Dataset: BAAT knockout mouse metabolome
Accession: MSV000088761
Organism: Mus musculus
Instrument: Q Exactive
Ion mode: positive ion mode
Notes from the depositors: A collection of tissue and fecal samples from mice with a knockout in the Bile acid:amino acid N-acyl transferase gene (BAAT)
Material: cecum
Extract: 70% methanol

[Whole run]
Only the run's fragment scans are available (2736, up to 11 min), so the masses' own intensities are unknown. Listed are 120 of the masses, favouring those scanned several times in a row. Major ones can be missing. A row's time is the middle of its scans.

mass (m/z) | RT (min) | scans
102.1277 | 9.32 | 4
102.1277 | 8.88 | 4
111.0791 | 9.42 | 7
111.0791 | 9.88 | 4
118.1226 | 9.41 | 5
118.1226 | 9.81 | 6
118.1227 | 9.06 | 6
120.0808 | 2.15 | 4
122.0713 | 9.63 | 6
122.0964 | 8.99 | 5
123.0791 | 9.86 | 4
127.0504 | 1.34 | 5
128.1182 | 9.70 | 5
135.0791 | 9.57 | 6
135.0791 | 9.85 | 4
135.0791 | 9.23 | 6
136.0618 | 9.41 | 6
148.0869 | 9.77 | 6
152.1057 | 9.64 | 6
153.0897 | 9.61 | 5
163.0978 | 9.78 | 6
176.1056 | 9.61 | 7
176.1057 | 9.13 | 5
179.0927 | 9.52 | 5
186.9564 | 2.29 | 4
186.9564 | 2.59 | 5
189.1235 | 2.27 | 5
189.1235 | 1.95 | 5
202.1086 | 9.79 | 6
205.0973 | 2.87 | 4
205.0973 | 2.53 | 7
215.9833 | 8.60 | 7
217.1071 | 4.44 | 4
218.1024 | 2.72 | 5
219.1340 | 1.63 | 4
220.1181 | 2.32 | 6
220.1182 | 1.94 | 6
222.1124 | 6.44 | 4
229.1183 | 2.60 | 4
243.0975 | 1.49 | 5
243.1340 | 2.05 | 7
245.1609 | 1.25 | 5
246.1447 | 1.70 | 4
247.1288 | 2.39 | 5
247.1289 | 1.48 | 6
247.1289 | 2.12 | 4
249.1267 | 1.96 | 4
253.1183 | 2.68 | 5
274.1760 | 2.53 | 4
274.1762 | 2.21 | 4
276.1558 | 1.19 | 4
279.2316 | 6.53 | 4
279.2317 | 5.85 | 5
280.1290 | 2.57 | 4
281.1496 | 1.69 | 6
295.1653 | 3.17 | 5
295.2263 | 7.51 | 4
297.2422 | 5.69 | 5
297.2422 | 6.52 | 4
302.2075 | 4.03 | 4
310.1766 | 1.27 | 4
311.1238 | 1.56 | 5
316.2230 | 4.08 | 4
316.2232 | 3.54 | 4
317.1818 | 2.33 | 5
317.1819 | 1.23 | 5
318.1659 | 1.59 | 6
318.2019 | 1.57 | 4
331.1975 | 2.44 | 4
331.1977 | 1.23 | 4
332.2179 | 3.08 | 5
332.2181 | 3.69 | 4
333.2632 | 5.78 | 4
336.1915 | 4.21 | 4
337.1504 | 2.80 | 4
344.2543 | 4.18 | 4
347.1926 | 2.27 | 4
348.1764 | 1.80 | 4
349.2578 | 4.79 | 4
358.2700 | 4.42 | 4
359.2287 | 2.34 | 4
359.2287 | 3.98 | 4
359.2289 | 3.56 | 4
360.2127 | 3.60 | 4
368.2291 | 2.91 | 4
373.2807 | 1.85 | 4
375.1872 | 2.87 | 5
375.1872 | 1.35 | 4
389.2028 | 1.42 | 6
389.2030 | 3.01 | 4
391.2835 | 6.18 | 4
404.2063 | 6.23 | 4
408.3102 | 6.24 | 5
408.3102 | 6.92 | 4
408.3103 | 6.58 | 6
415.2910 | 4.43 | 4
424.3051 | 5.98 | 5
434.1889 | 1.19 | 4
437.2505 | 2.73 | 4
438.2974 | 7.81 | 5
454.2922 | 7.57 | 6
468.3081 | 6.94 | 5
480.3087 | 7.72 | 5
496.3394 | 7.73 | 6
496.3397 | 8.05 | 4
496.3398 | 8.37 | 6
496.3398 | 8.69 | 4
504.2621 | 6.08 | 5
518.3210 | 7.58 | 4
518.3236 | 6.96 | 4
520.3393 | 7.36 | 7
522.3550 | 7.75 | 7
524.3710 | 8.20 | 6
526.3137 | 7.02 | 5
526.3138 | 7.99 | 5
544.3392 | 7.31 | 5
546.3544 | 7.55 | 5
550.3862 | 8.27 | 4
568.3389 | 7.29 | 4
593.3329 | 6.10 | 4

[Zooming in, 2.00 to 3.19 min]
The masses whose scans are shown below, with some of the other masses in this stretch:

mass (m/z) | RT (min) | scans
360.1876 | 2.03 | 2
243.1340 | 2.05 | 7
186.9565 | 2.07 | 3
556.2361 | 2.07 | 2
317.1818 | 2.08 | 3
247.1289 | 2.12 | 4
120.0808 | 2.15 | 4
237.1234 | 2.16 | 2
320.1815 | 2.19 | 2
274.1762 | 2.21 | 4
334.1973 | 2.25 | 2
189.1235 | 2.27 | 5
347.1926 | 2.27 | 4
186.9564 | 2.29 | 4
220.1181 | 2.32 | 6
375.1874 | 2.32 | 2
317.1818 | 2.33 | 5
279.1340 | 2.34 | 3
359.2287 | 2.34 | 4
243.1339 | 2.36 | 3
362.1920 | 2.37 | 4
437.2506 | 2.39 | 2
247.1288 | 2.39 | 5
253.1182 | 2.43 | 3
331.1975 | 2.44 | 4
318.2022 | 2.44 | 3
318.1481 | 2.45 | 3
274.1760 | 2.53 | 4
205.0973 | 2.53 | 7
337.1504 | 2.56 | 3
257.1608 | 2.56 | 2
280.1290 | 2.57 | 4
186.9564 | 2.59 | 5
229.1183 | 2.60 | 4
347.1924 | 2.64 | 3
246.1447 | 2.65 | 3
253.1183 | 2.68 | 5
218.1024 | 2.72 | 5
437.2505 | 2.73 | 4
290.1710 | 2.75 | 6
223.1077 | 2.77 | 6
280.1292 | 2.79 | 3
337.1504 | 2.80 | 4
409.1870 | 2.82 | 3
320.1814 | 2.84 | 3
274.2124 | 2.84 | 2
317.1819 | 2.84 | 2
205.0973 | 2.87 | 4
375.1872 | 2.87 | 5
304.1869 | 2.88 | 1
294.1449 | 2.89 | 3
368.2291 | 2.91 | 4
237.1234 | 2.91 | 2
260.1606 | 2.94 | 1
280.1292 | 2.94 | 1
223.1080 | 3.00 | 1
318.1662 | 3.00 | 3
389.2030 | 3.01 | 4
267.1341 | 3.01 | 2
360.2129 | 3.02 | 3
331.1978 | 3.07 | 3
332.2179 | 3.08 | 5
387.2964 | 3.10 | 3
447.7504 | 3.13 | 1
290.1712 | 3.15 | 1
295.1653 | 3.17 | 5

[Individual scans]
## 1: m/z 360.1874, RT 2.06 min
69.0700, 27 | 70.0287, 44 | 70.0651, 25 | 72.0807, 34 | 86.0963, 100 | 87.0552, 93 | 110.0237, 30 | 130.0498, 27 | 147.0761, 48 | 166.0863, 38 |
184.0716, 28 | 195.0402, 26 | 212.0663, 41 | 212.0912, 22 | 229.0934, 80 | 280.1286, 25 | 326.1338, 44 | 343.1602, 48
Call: [M+H]+ of C14H25N5O6; a weak lead is Asn-Asn-Ile, CCC(C)C(NC(=O)C(CC(N)=O)NC(=O)C(N)CC(N)=O)C(=O)O or something close to it. Estimated probability 0.52. Class: Polypeptides.
Assigned peaks: 69.0700 = C5H9+; 70.0287 = C3H4NO+; 70.0651 = C4H8N+; 72.0807 = C4H10N+; 86.0963 = C5H12N+; 87.0552 = C3H7N2O+; 110.0237 = C5H4NO2+; 130.0498 = C5H8NO3+; 147.0761 = C5H11N2O3+; 166.0863 = C9H12NO2+; 184.0716 = C7H10N3O3+; 195.0402 = C8H7N2O4+; 212.0663 = C8H10N3O4+; 212.0912 = C10H14NO4+; 229.0934 = C8H13N4O4+; 280.1286 = C13H18N3O4+; 343.1602 = C14H23N4O6+
Possible structures for C14H25N5O6 [M+H]+ (probability): Asn-Asn-Ile, CCC(C)C(NC(=O)C(CC(N)=O)NC(=O)C(N)CC(N)=O)C(=O)O (0.30); Asn-Asn-Leu, CC(C)CC(NC(=O)C(CC(N)=O)NC(=O)C(N)CC(N)=O)C(=O)O (0.06); not listed (0.64)

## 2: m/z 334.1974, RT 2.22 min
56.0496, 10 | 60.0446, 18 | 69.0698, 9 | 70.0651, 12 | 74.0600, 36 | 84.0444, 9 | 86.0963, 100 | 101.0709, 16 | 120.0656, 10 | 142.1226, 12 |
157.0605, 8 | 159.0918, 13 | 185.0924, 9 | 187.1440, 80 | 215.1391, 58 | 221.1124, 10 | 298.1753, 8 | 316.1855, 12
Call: Likely formula C14H27N3O6 ([M+H]+, ion C14H28N3O6+). Estimated probability 0.99.
Assigned peaks: 56.0496 = C3H6N+; 60.0446 = C2H6NO+; 69.0698 = C5H9+; 70.0651 = C4H8N+; 74.0600 = C3H8NO+; 84.0444 = C4H6NO+; 86.0963 = C5H12N+; 101.0709 = C4H9N2O+; 120.0656 = C4H10NO3+; 142.1226 = C8H16NO+; 157.0605 = C6H9N2O3+; 159.0918 = C10H11N2+; 185.0924 = C8H13N2O3+; 187.1440 = C9H19N2O2+; 215.1391 = C10H19N2O3+; 221.1124 = C8H17N2O5+; 298.1753 = C14H24N3O4+; 316.1855 = C14H26N3O5+
Possible structures for C14H27N3O6 [M+H]+ (probability): Ile-Thr-Thr, CCC(C)C(N)C(=O)NC(C(=O)NC(C(=O)O)C(C)O)C(C)O (0.18); not listed (0.82)

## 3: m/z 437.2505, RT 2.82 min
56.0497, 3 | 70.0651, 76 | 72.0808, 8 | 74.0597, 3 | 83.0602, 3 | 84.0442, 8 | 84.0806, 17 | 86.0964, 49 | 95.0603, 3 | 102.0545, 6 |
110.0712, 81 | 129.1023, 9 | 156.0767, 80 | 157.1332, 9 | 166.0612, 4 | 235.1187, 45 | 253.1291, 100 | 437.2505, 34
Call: Likely formula C20H32N6O5 ([M+H]+, ion C20H33N6O5+). Estimated probability 0.99. Class: Polypeptides.
Assigned peaks: 70.0651 = C4H8N+; 72.0808 = C4H10N+; 84.0442 = C4H6NO+; 84.0806 = C5H10N+; 86.0964 = C5H12N+; 102.0545 = C4H8NO2+; 110.0712 = C5H8N3+; 129.1023 = C6H13N2O+; 156.0767 = C6H10N3O2+; 157.1332 = C8H17N2O+; 166.0612 = C7H8N3O2+; 235.1187 = C11H15N4O2+; 253.1291 = C11H17N4O3+; 437.2505 = C20H33N6O5+ precursor
Possible structures for C20H32N6O5 [M+H]+ (probability): CCC(C)C(NC(=O)C(C)N)C(=O)N1CCCC1C(=O)NC(Cc1cnc[nH]1)C(=O)O (in silico) (0.08); CC(C)CC(NC(=O)C(C)N)C(=O)N1CCCC1C(=O)NC(Cc1cnc[nH]1)C(=O)O (in silico) (0.07); not listed (0.85)

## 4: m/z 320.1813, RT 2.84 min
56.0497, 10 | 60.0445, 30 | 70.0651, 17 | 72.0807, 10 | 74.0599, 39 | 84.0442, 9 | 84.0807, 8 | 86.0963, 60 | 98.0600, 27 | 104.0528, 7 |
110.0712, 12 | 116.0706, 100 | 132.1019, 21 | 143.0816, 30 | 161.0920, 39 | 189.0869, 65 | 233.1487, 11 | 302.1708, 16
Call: Likely formula C13H25N3O6 ([M+H]+, ion C13H26N3O6+). Estimated probability 0.99. Class: Carboxylic acids and derivatives.
Assigned peaks: 56.0497 = C3H6N+; 60.0445 = C2H6NO+; 70.0651 = C4H8N+; 72.0807 = C4H10N+; 74.0599 = C3H8NO+; 84.0442 = C4H6NO+; 84.0807 = C5H10N+; 86.0963 = C5H12N+; 98.0600 = C5H8NO+; 110.0712 = C5H8N3+; 116.0706 = C5H10NO2+; 132.1019 = C6H14NO2+; 143.0816 = C6H11N2O2+; 161.0920 = C6H13N2O3+; 189.0869 = C7H13N2O4+; 233.1487 = C10H21N2O4+; 302.1708 = C13H24N3O5+
Possible structures for C13H25N3O6 [M+H]+ (probability): Ser-Thr-Ile, CCC(C)C(NC(=O)C(NC(=O)C(N)CO)C(C)O)C(=O)O (0.11); Ser-Thr-Leu, CC(C)CC(NC(=O)C(NC(=O)C(N)CO)C(C)O)C(=O)O (0.09); not listed (0.80)

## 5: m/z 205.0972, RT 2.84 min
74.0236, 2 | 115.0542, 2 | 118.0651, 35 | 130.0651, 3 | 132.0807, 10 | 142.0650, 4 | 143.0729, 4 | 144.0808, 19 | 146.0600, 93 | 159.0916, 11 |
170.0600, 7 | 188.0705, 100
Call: Putatively Tryptophan (C11H12N2O2, [M+H]+): NC(Cc1c[nH]c2ccccc12)C(=O)O.
Assigned peaks: 74.0236 = C2H4NO2+; 115.0542 = C9H7+; 118.0651 = C8H8N+ from *c1c[nH]c2ccccc12; 130.0651 = C9H8N+ indolylmethyl (quinolinium); 132.0807 = C9H10N+ from *Cc1c[nH]c2ccccc12; 142.0650 = C10H8N+; 144.0808 = C10H10N+; 146.0600 = C9H8NO+; 159.0916 = C10H11N2+ tryptophan immonium; 170.0600 = C11H8NO+; 188.0705 = C11H10NO2+

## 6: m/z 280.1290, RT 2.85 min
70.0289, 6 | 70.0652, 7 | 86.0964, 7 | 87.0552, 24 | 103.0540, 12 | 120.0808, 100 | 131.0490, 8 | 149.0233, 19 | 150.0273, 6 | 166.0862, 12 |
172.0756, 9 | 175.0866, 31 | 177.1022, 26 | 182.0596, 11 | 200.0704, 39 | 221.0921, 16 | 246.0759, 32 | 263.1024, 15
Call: Putatively asparaginyl-phenylalanine (C13H17N3O4, [M+H]+): NC(=O)CC(N)C(=O)NC(Cc1ccccc1)C(=O)O.
Assigned peaks: 70.0289 = C3H4NO+; 70.0652 = C4H8N+; 86.0964 = C5H12N+; 87.0552 = C3H7N2O+; 103.0540 = C8H7+; 120.0808 = C8H10N+ phenylalanine immonium; 131.0490 = C9H7O+; 149.0233 = C8H5O3+; 166.0862 = C9H12NO2+ from *NC(Cc1ccccc1)C(=O)O; 172.0756 = C11H10NO+; 175.0866 = C10H11N2O+; 177.1022 = C10H13N2O+; 182.0596 = C12H8NO+; 200.0704 = C12H10NO2+; 221.0921 = C11H13N2O3+ from *C(N)C(=O)NC(Cc1ccccc1)C(=O)O; 263.1024 = C13H15N2O4+

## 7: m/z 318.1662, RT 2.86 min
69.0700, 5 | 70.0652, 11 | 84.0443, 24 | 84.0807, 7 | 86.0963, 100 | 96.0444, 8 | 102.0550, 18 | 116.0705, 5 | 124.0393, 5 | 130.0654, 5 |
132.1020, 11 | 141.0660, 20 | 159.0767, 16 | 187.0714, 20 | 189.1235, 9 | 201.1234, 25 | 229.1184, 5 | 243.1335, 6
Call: Likely formula C13H23N3O6 ([M+H]+, ion C13H24N3O6+). Estimated probability 0.97.
Assigned peaks: 69.0700 = C5H9+; 70.0652 = C4H8N+; 84.0443 = C4H6NO+; 84.0807 = C5H10N+; 86.0963 = C5H12N+; 96.0444 = C5H6NO+; 102.0550 = C4H8NO2+; 116.0705 = C5H10NO2+; 124.0393 = C6H6NO2+; 130.0654 = C9H8N+; 132.1020 = C6H14NO2+; 141.0660 = C6H9N2O2+; 159.0767 = C6H11N2O3+; 187.0714 = C7H11N2O4+; 189.1235 = C8H17N2O3+; 201.1234 = C9H17N2O3+; 229.1184 = C10H17N2O4+; 243.1335 = C11H19N2O4+

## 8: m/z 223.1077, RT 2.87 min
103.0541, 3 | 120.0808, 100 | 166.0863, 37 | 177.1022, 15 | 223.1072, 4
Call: Glycyl-L-phenylalanine, C11H14N2O3, [M+H]+, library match (level 2). SMILES NCC(=O)NC(Cc1ccccc1)C(=O)O.
Assigned peaks: 103.0541 = C8H7+; 120.0808 = C8H10N+ phenylalanine immonium; 166.0863 = C9H12NO2+ from *NC(Cc1ccccc1)C(=O)O; 177.1022 = C10H13N2O+; 223.1072 = C11H15N2O3+ precursor

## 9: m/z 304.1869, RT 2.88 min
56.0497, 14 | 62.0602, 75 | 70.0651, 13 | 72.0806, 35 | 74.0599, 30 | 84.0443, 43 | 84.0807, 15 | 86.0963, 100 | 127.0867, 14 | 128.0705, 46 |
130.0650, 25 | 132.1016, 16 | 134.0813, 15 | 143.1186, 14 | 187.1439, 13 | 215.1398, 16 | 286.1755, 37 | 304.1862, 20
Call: Best ion formula, uncertain: C13H26N3O5+. Estimated probability 0.77.
Assigned peaks: 56.0497 = C3H6N+; 62.0602 = C2H8NO+; 70.0651 = C4H8N+; 72.0806 = C4H10N+; 74.0599 = C3H8NO+; 84.0443 = C4H6NO+; 84.0807 = C5H10N+; 86.0963 = C5H12N+; 127.0867 = C6H11N2O+; 128.0705 = C6H10NO2+; 130.0650 = C9H8N+; 132.1016 = C6H14NO2+; 134.0813 = C5H12NO3+; 143.1186 = C7H15N2O+; 187.1439 = C9H19N2O2+; 215.1398 = C10H19N2O3+; 286.1755 = C13H24N3O4+; 304.1862 = C13H26N3O5+ precursor

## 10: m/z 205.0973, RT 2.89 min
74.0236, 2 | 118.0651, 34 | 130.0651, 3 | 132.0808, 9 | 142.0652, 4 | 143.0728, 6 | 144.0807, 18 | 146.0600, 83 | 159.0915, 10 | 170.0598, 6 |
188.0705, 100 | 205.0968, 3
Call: [M+H]+, C11H12N2O2, NC(Cc1c[nH]c2ccccc12)C(=O)O, Tryptophan [level 2]. Compound class: Organoheterocyclic compounds / Indoles and derivatives.
Assigned peaks: 74.0236 = C2H4NO2+; 118.0651 = C8H8N+ from *c1c[nH]c2ccccc12; 130.0651 = C9H8N+ indolylmethyl (quinolinium); 132.0808 = C9H10N+ from *Cc1c[nH]c2ccccc12; 142.0652 = C10H8N+; 144.0807 = C10H10N+; 146.0600 = C9H8NO+; 159.0915 = C10H11N2+ tryptophan immonium; 170.0598 = C11H8NO+; 188.0705 = C11H10NO2+; 205.0968 = C11H13N2O2+ precursor

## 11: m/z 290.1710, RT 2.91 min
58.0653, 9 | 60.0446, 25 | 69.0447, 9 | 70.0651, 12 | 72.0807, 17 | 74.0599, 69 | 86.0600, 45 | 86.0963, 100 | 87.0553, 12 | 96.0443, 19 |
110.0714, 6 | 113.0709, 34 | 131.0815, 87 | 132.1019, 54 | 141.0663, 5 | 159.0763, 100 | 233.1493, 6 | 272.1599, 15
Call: Likely formula C12H23N3O5 ([M+H]+, ion C12H24N3O5+). Estimated probability 1.00.
Assigned peaks: 58.0653 = C3H8N+; 60.0446 = C2H6NO+; 69.0447 = C3H5N2+; 70.0651 = C4H8N+; 72.0807 = C4H10N+; 74.0599 = C3H8NO+; 86.0600 = C4H8NO+; 86.0963 = C5H12N+; 87.0553 = C3H7N2O+; 96.0443 = C5H6NO+; 110.0714 = C5H8N3+; 113.0709 = C5H9N2O+; 131.0815 = C5H11N2O2+; 132.1019 = C6H14NO2+; 141.0663 = C6H9N2O2+; 159.0763 = C6H11N2O3+; 233.1493 = C10H21N2O4+; 272.1599 = C12H22N3O4+
Possible structures for C12H23N3O5 [M+H]+ (probability): Gly-Thr-Leu, CC(C)CC(NC(=O)C(NC(=O)CN)C(C)O)C(=O)O (0.15); Gly-Thr-Ile, CCC(C)C(NC(=O)C(NC(=O)CN)C(C)O)C(=O)O (0.03); not listed (0.82)

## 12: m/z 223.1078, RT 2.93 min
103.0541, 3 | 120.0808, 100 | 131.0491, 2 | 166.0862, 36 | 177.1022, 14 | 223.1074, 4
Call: [M+H]+, C11H14N2O3, NCC(=O)NC(Cc1ccccc1)C(=O)O, Glycyl-L-phenylalanine [level 2]. Class: Organic acids and derivatives / Carboxylic acids and derivatives.
Assigned peaks: 103.0541 = C8H7+; 120.0808 = C8H10N+ phenylalanine immonium; 131.0491 = C9H7O+; 166.0862 = C9H12NO2+ from *NC(Cc1ccccc1)C(=O)O; 177.1022 = C10H13N2O+; 223.1074 = C11H15N2O3+ precursor

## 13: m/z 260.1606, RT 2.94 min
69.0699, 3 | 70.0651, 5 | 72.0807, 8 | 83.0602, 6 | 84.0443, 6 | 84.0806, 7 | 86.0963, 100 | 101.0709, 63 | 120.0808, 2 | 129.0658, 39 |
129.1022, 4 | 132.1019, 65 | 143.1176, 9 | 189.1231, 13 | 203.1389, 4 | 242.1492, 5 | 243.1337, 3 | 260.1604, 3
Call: Likely formula C11H21N3O4 ([M+H]+, ion C11H22N3O4+). Estimated probability 0.98. Class: Carboxylic acids and derivatives.
Assigned peaks: 70.0651 = C4H8N+; 72.0807 = C4H10N+; 83.0602 = C4H7N2+; 84.0443 = C4H6NO+; 84.0806 = C5H10N+; 86.0963 = C5H12N+; 101.0709 = C4H9N2O+; 129.0658 = C5H9N2O2+; 132.1019 = C6H14NO2+; 143.1176 = C7H15N2O+; 189.1231 = C8H17N2O3+; 242.1492 = C11H20N3O3+; 260.1604 = C11H22N3O4+ precursor

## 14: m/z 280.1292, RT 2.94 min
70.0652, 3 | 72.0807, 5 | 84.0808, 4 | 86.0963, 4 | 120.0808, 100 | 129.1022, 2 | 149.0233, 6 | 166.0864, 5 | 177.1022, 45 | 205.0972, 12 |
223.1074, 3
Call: Likely formula C13H17N3O4 ([M+H]+, ion C13H18N3O4+). Estimated probability 1.00. Class: Carboxylic acids and derivatives.
Assigned peaks: 72.0807 = C4H10N+; 86.0963 = C5H12N+; 120.0808 = C8H10N+; 149.0233 = C8H5O3+; 166.0864 = C9H12NO2+; 177.1022 = C10H13N2O+; 205.0972 = C11H13N2O2+
Possible structures for C13H17N3O4 [M+H]+ (probability): Gly-Phe-Gly, NCC(=O)NC(Cc1ccccc1)C(=O)NCC(=O)O (0.16); Gly-Gly-Phe, NCC(=O)NCC(=O)NC(Cc1ccccc1)C(=O)O (0.07); Phe-Gly-Gly, NC(Cc1ccccc1)C(=O)NCC(=O)NCC(=O)O (0.06); not listed (0.71)

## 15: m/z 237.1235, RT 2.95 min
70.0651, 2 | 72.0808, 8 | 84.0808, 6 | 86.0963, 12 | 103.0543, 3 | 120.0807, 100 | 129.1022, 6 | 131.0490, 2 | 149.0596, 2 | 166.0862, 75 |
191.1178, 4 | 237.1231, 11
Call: Likely formula C12H16N2O3 ([M+H]+, ion C12H17N2O3+). Estimated probability 0.99. Class: Carboxylic acids and derivatives.
Assigned peaks: 72.0808 = C4H10N+; 84.0808 = C5H10N+; 86.0963 = C5H12N+; 120.0807 = C8H10N+; 129.1022 = C6H13N2O+; 166.0862 = C9H12NO2+; 191.1178 = C11H15N2O+; 237.1231 = C12H17N2O3+ precursor
Possible structures for C12H16N2O3 [M+H]+ (probability): Ala-phe, CC(N)C(=O)NC(Cc1ccccc1)C(=O)O (0.30); not listed (0.70)

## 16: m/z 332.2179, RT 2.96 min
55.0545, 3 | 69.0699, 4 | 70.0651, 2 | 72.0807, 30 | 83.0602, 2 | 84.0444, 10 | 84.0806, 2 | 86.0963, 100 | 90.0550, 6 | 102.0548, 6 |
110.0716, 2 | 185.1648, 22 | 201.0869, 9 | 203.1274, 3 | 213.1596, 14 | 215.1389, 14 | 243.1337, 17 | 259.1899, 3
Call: Likely formula C15H29N3O5 ([M+H]+, ion C15H30N3O5+). Estimated probability 0.96.
Assigned peaks: 69.0699 = C5H9+; 72.0807 = C4H10N+; 84.0444 = C4H6NO+; 86.0963 = C5H12N+; 90.0550 = C3H8NO2+; 102.0548 = C4H8NO2+; 185.1648 = C10H21N2O+; 201.0869 = C8H13N2O4+; 213.1596 = C11H21N2O2+; 215.1389 = C10H19N2O3+; 243.1337 = C11H19N2O4+
Possible structures for C15H29N3O5 [M+H]+ (probability): Leu-Val-Thr, CC(C)CC(N)C(=O)NC(C(=O)NC(C(=O)O)C(C)O)C(C)C (0.09); Val-Leu-Thr, CC(C)CC(NC(=O)C(N)C(C)C)C(=O)NC(C(=O)O)C(C)O (0.05); Ile-Val-Thr, CCC(C)C(N)C(=O)NC(C(=O)NC(C(=O)O)C(C)O)C(C)C (0.04); not listed (0.82)

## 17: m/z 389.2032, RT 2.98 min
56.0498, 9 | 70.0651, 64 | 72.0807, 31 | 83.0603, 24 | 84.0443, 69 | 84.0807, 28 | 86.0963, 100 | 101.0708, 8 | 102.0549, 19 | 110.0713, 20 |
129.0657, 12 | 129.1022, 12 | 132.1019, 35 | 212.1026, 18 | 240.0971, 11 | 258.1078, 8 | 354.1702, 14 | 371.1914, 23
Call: Likely formula C16H28N4O7 ([M+H]+, ion C16H29N4O7+). Estimated probability 0.98. Class: Carboxylic acids and derivatives.
Assigned peaks: 56.0498 = C3H6N+; 70.0651 = C4H8N+; 72.0807 = C4H10N+; 83.0603 = C4H7N2+; 84.0443 = C4H6NO+; 84.0807 = C5H10N+; 86.0963 = C5H12N+; 101.0708 = C4H9N2O+; 102.0549 = C4H8NO2+; 110.0713 = C5H8N3+; 129.0657 = C5H9N2O2+; 129.1022 = C6H13N2O+; 132.1019 = C6H14NO2+; 212.1026 = C9H14N3O3+; 240.0971 = C10H14N3O4+; 258.1078 = C10H16N3O5+; 371.1914 = C16H27N4O6+
Possible structures for C16H28N4O7 [M+H]+ (probability): Gln-Glu-Leu, CC(C)CC(NC(=O)C(CCC(=O)O)NC(=O)C(N)CCC(N)=O)C(=O)O (0.34); Gln-Glu-Ile, CCC(C)C(NC(=O)C(CCC(=O)O)NC(=O)C(N)CCC(N)=O)C(=O)O (0.09); Glu-Gln-Leu, CC(C)CC(NC(=O)C(CCC(N)=O)NC(=O)C(N)CCC(=O)O)C(=O)O (0.08); not listed (0.49)

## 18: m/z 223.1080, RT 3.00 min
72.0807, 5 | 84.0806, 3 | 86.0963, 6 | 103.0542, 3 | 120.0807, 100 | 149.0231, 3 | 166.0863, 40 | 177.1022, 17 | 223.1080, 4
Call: Putatively Glycyl-L-phenylalanine (C11H14N2O3, [M+H]+): NCC(=O)NC(Cc1ccccc1)C(=O)O. Belongs to Carboxylic acids and derivatives.
Assigned peaks: 103.0542 = C8H7+; 120.0807 = C8H10N+ phenylalanine immonium; 166.0863 = C9H12NO2+ from *NC(Cc1ccccc1)C(=O)O; 177.1022 = C10H13N2O+; 223.1080 = C11H15N2O3+ precursor

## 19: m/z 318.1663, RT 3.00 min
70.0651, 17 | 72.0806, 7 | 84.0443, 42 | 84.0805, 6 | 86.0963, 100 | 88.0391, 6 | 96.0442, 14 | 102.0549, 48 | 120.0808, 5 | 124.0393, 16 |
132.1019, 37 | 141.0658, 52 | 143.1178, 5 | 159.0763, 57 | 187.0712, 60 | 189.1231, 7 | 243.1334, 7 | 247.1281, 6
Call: Likely formula C13H23N3O6 ([M+H]+, ion C13H24N3O6+). Estimated probability 1.00.
Assigned peaks: 70.0651 = C4H8N+; 72.0806 = C4H10N+; 84.0443 = C4H6NO+; 84.0805 = C5H10N+; 86.0963 = C5H12N+; 88.0391 = C3H6NO2+; 96.0442 = C5H6NO+; 102.0549 = C4H8NO2+; 120.0808 = C8H10N+; 124.0393 = C6H6NO2+; 132.1019 = C6H14NO2+; 141.0658 = C6H9N2O2+; 143.1178 = C7H15N2O+; 159.0763 = C6H11N2O3+; 187.0712 = C7H11N2O4+; 189.1231 = C8H17N2O3+; 243.1334 = C11H19N2O4+; 247.1281 = C10H19N2O5+
Possible structures for C13H23N3O6 [M+H]+ (probability): Glu-Gly-Ile, CCC(C)C(NC(=O)CNC(=O)C(N)CCC(=O)O)C(=O)O (0.09); Glu-Gly-Leu, CC(C)CC(NC(=O)CNC(=O)C(N)CCC(=O)O)C(=O)O (0.04); Gly-Glu-Ile, CCC(C)C(NC(=O)C(CCC(=O)O)NC(=O)CN)C(=O)O (0.04); Gly-Glu-Leu, CC(C)CC(NC(=O)C(CCC(=O)O)NC(=O)CN)C(=O)O (0.03); not listed (0.80)

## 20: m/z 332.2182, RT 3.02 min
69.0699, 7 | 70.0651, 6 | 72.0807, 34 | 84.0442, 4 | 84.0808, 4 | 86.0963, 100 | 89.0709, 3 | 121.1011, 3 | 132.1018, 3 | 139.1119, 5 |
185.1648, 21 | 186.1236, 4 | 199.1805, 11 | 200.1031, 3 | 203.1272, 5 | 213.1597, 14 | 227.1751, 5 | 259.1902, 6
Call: Likely formula C15H29N3O5 ([M+H]+, ion C15H30N3O5+). Estimated probability 0.98.
Assigned peaks: 69.0699 = C5H9+; 70.0651 = C4H8N+; 72.0807 = C4H10N+; 84.0442 = C4H6NO+; 84.0808 = C5H10N+; 86.0963 = C5H12N+; 139.1119 = C9H15O+; 185.1648 = C10H21N2O+; 199.1805 = C11H23N2O+; 203.1272 = C10H19O4+; 213.1597 = C11H21N2O2+; 227.1751 = C12H23N2O2+; 259.1902 = C14H27O4+
Possible structures for C15H29N3O5 [M+H]+ (probability): Leu-Val-Thr, CC(C)CC(N)C(=O)NC(C(=O)NC(C(=O)O)C(C)O)C(C)C (0.12); Ile-Val-Thr, CCC(C)C(N)C(=O)NC(C(=O)NC(C(=O)O)C(C)O)C(C)C (0.08); not listed (0.80)

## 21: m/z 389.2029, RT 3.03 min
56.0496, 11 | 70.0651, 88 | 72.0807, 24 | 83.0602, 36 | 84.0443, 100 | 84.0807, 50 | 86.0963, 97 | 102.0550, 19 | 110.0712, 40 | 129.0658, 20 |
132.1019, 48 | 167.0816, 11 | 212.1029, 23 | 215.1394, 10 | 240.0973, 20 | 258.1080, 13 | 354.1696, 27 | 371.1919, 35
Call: Likely formula C16H28N4O7 ([M+H]+, ion C16H29N4O7+). Estimated probability 0.98. Class: Carboxylic acids and derivatives.
Assigned peaks: 56.0496 = C3H6N+; 70.0651 = C4H8N+; 72.0807 = C4H10N+; 83.0602 = C4H7N2+; 84.0443 = C4H6NO+; 84.0807 = C5H10N+; 86.0963 = C5H12N+; 102.0550 = C4H8NO2+; 110.0712 = C5H8N3+; 129.0658 = C5H9N2O2+; 132.1019 = C6H14NO2+; 167.0816 = C8H11N2O2+; 212.1029 = C9H14N3O3+; 215.1394 = C10H19N2O3+; 240.0973 = C10H14N3O4+; 258.1080 = C10H16N3O5+; 371.1919 = C16H27N4O6+
Possible structures for C16H28N4O7 [M+H]+ (probability): Gln-Glu-Leu, CC(C)CC(NC(=O)C(CCC(=O)O)NC(=O)C(N)CCC(N)=O)C(=O)O (0.34); Gln-Glu-Ile, CCC(C)C(NC(=O)C(CCC(=O)O)NC(=O)C(N)CCC(N)=O)C(=O)O (0.09); Glu-Gln-Leu, CC(C)CC(NC(=O)C(CCC(N)=O)NC(=O)C(N)CCC(=O)O)C(=O)O (0.08); not listed (0.49)

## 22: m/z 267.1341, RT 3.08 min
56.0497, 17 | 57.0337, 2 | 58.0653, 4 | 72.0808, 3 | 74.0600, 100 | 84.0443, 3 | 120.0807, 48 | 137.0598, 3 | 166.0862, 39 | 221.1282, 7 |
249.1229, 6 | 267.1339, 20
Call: [M+H]+, C13H18N2O4, CC(O)C(N)C(=O)NC(Cc1ccccc1)C(=O)O, H-Thr-Phe-OH [level 2].
Assigned peaks: 56.0497 = C3H6N+; 57.0337 = C3H5O+; 58.0653 = C3H8N+; 72.0808 = C4H10N+; 74.0600 = C3H8NO+; 84.0443 = C4H6NO+; 120.0807 = C8H10N+ phenylalanine immonium; 137.0598 = C8H9O2+; 166.0862 = C9H12NO2+ from *NC(Cc1ccccc1)C(=O)O; 221.1282 = C12H17N2O2+; 249.1229 = C13H17N2O3+; 267.1339 = C13H19N2O4+ precursor

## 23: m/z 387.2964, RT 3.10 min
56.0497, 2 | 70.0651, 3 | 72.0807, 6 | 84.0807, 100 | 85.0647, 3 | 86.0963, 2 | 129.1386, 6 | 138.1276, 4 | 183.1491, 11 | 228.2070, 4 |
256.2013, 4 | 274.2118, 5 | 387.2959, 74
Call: Likely formula C19H38N4O4 ([M+H]+, ion C19H39N4O4+). Estimated probability 0.97. Class: Carboxylic acids and derivatives.
Assigned peaks: 72.0807 = C4H10N+; 84.0807 = C5H10N+; 129.1386 = C7H17N2+; 138.1276 = C9H16N+; 183.1491 = C10H19N2O+; 228.2070 = C12H26N3O+; 274.2118 = C13H28N3O3+; 387.2959 = C19H39N4O4+ precursor

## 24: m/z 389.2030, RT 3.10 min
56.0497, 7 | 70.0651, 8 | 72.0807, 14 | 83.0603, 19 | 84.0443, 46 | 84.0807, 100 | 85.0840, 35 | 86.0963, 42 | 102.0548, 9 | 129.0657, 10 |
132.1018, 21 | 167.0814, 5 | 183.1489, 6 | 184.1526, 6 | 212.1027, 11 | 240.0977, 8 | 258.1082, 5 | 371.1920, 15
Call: Likely formula C16H28N4O7 ([M+H]+, ion C16H29N4O7+). Estimated probability 0.99.
Assigned peaks: 56.0497 = C3H6N+; 70.0651 = C4H8N+; 72.0807 = C4H10N+; 83.0603 = C4H7N2+; 84.0443 = C4H6NO+; 84.0807 = C5H10N+; 86.0963 = C5H12N+; 102.0548 = C4H8NO2+; 129.0657 = C5H9N2O2+; 132.1018 = C6H14NO2+; 167.0814 = C8H11N2O2+; 183.1489 = C10H19N2O+; 212.1027 = C9H14N3O3+; 240.0977 = C10H14N3O4+; 258.1082 = C10H16N3O5+; 371.1920 = C16H27N4O6+

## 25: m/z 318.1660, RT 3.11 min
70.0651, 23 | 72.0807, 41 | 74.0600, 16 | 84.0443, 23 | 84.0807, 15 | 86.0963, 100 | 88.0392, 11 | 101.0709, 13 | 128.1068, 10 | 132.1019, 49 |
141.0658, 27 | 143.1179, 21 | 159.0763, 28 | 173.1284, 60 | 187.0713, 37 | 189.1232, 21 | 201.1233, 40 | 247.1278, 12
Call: Likely formula C13H23N3O6 ([M+H]+, ion C13H24N3O6+). Estimated probability 0.97.
Assigned peaks: 70.0651 = C4H8N+; 72.0807 = C4H10N+; 74.0600 = C3H8NO+; 84.0443 = C4H6NO+; 84.0807 = C5H10N+; 86.0963 = C5H12N+; 88.0392 = C3H6NO2+; 101.0709 = C4H9N2O+; 128.1068 = C7H14NO+; 132.1019 = C6H14NO2+; 141.0658 = C6H9N2O2+; 143.1179 = C7H15N2O+; 159.0763 = C6H11N2O3+; 173.1284 = C8H17N2O2+; 187.0713 = C7H11N2O4+; 189.1232 = C8H17N2O3+; 201.1233 = C9H17N2O3+; 247.1278 = C10H19N2O5+

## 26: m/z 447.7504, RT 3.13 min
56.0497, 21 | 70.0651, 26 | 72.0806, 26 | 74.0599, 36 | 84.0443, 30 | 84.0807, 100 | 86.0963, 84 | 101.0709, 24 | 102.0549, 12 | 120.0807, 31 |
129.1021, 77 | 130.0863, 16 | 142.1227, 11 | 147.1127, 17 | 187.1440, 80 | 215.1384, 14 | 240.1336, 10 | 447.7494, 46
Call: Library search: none. Formula: undetermined. By mass alone: 147.1127 C6H15N2O2+, 142.1227 C8H16NO+, 130.0863 C6H12NO2+, 129.1021 C6H13N2O+, 120.0807 C8H10N+, 102.0549 C4H8NO2+, 101.0709 C4H9N2O+, 86.0963 C5H12N+, 84.0807 C5H10N+, 84.0443 C4H6NO+, 74.0599 C3H8NO+, 72.0806 C4H10N+, 70.0651 C4H8N+, 56.0497 C3H6N+.

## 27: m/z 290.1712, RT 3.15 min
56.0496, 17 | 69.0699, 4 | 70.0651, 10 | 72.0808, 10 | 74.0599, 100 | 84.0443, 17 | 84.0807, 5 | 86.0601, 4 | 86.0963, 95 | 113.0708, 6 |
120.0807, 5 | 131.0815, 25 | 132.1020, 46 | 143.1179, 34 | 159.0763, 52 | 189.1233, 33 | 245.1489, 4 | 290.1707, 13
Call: Likely formula C12H23N3O5 ([M+H]+, ion C12H24N3O5+). Estimated probability 0.99.
Assigned peaks: 56.0496 = C3H6N+; 70.0651 = C4H8N+; 72.0808 = C4H10N+; 74.0599 = C3H8NO+; 84.0443 = C4H6NO+; 84.0807 = C5H10N+; 86.0601 = C4H8NO+; 86.0963 = C5H12N+; 113.0708 = C5H9N2O+; 120.0807 = C8H10N+; 131.0815 = C5H11N2O2+; 132.1020 = C6H14NO2+; 143.1179 = C7H15N2O+; 159.0763 = C6H11N2O3+; 189.1233 = C8H17N2O3+; 290.1707 = C12H24N3O5+ precursor
Possible structures for C12H23N3O5 [M+H]+ (probability): Thr-Gly-Leu, CC(C)CC(NC(=O)CNC(=O)C(N)C(C)O)C(=O)O (0.29); Thr-Gly-Ile, CCC(C)C(NC(=O)CNC(=O)C(N)C(C)O)C(=O)O (0.13); not listed (0.58)

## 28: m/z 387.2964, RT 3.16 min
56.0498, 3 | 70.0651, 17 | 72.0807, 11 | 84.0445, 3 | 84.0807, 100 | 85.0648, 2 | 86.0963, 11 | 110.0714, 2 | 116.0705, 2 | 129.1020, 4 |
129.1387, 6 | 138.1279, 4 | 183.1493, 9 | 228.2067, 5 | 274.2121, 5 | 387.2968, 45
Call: Likely formula C19H38N4O4 ([M+H]+, ion C19H39N4O4+). Estimated probability 0.95.
Assigned peaks: 70.0651 = C4H8N+; 72.0807 = C4H10N+; 84.0807 = C5H10N+; 86.0963 = C5H12N+; 129.1020 = C6H13N2O+; 129.1387 = C7H17N2+; 183.1493 = C10H19N2O+; 228.2067 = C12H26N3O+; 274.2121 = C13H28N3O3+; 387.2968 = C19H39N4O4+ precursor

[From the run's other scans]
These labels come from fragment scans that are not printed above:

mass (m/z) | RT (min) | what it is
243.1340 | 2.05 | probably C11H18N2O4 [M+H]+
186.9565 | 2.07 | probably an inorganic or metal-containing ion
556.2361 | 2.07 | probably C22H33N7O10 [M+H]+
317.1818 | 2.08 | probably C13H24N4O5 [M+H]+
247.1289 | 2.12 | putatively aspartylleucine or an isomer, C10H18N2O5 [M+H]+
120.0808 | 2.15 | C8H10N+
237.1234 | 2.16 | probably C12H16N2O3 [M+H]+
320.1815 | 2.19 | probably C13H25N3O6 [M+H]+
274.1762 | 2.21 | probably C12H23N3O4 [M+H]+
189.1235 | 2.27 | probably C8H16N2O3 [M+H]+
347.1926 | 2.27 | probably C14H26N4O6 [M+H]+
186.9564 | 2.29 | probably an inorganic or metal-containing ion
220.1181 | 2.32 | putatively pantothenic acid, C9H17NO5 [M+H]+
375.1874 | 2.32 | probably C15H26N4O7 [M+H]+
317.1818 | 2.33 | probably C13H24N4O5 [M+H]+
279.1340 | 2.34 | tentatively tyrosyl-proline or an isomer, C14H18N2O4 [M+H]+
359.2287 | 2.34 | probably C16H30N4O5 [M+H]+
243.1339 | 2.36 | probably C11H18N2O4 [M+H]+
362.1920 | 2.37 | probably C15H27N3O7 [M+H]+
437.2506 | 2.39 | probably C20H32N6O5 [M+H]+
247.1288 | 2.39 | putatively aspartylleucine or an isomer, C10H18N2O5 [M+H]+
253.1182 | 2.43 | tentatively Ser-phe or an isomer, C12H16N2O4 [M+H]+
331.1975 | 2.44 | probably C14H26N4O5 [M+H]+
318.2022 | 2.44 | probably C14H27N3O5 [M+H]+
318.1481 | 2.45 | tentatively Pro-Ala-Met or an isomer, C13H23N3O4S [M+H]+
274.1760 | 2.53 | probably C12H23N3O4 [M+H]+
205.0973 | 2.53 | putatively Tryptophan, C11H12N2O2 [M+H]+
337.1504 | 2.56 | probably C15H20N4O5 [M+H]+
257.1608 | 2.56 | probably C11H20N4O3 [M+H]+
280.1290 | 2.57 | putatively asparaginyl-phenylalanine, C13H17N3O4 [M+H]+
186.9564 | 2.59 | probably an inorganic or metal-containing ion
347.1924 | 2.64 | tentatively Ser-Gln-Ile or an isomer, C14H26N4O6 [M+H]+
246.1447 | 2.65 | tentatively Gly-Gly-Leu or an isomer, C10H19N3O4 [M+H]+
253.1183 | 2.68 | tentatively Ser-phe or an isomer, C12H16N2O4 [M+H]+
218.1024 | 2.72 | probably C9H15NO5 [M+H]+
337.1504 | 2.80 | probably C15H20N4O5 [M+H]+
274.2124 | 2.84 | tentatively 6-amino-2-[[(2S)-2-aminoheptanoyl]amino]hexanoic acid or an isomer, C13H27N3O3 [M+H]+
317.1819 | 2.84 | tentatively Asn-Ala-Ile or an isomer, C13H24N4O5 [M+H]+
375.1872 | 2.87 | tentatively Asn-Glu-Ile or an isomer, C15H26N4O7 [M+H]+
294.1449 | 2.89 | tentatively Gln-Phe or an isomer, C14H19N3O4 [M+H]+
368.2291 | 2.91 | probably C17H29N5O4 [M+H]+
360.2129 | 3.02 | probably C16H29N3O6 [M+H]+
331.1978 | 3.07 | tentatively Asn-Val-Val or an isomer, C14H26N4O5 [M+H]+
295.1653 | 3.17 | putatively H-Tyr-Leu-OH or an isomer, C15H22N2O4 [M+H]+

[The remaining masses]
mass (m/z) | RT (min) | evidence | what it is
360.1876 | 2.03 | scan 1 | tentatively Asn-Asn-Ile or an isomer, C14H25N5O6 [M+H]+
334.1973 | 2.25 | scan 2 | probably C14H27N3O6 [M+H]+
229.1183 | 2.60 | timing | probably [M+H-NH3]+ of the molecule that gives 246.1447 (tentatively Gly-Gly-Leu or an isomer)
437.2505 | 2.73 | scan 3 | probably C20H32N6O5 [M+H]+
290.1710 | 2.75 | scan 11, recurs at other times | probably C12H23N3O5 [M+H]+ (perhaps background, or a peak's tail)
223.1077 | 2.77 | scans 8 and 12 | putatively Glycyl-L-phenylalanine, C11H14N2O3 [M+H]+
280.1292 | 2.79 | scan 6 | putatively asparaginyl-phenylalanine, C13H17N3O4 [M+H]+
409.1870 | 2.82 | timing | probably [2M+H]+ of the molecule that gives 205.0973 (putatively Tryptophan)
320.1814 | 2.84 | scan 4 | probably C13H25N3O6 [M+H]+
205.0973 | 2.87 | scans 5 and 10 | putatively Tryptophan, C11H12N2O2 [M+H]+
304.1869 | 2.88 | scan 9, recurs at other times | tentatively C13H26N3O5+ (perhaps background, or a peak's tail)
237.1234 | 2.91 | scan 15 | probably C12H16N2O3 [M+H]+
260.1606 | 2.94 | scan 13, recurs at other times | probably C11H21N3O4 [M+H]+ (perhaps background, or a peak's tail)
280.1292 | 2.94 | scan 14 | probably C13H17N3O4 [M+H]+
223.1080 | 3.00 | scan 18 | putatively Glycyl-L-phenylalanine, C11H14N2O3 [M+H]+
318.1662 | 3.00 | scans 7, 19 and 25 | probably C13H23N3O6 [M+H]+
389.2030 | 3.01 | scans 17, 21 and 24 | probably C16H28N4O7 [M+H]+
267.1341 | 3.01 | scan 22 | putatively H-Thr-Phe-OH, C13H18N2O4 [M+H]+
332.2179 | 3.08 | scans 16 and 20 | probably C15H29N3O5 [M+H]+
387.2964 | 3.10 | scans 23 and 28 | probably C19H38N4O4 [M+H]+
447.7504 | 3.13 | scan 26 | not assigned
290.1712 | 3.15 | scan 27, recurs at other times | probably C12H23N3O5 [M+H]+ (perhaps background, or a peak's tail)

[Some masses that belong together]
- At 2.65 min, 2 masses probably come from one molecule, tentatively Gly-Gly-Leu or an isomer (C10H19N3O4): 246.1447 [M+H]+ and 229.1183 [M+H-NH3]+.
- At 2.87 min, 2 masses probably come from one molecule, putatively Tryptophan (C11H12N2O2): 205.0973 [M+H]+ and 409.1870 [2M+H]+.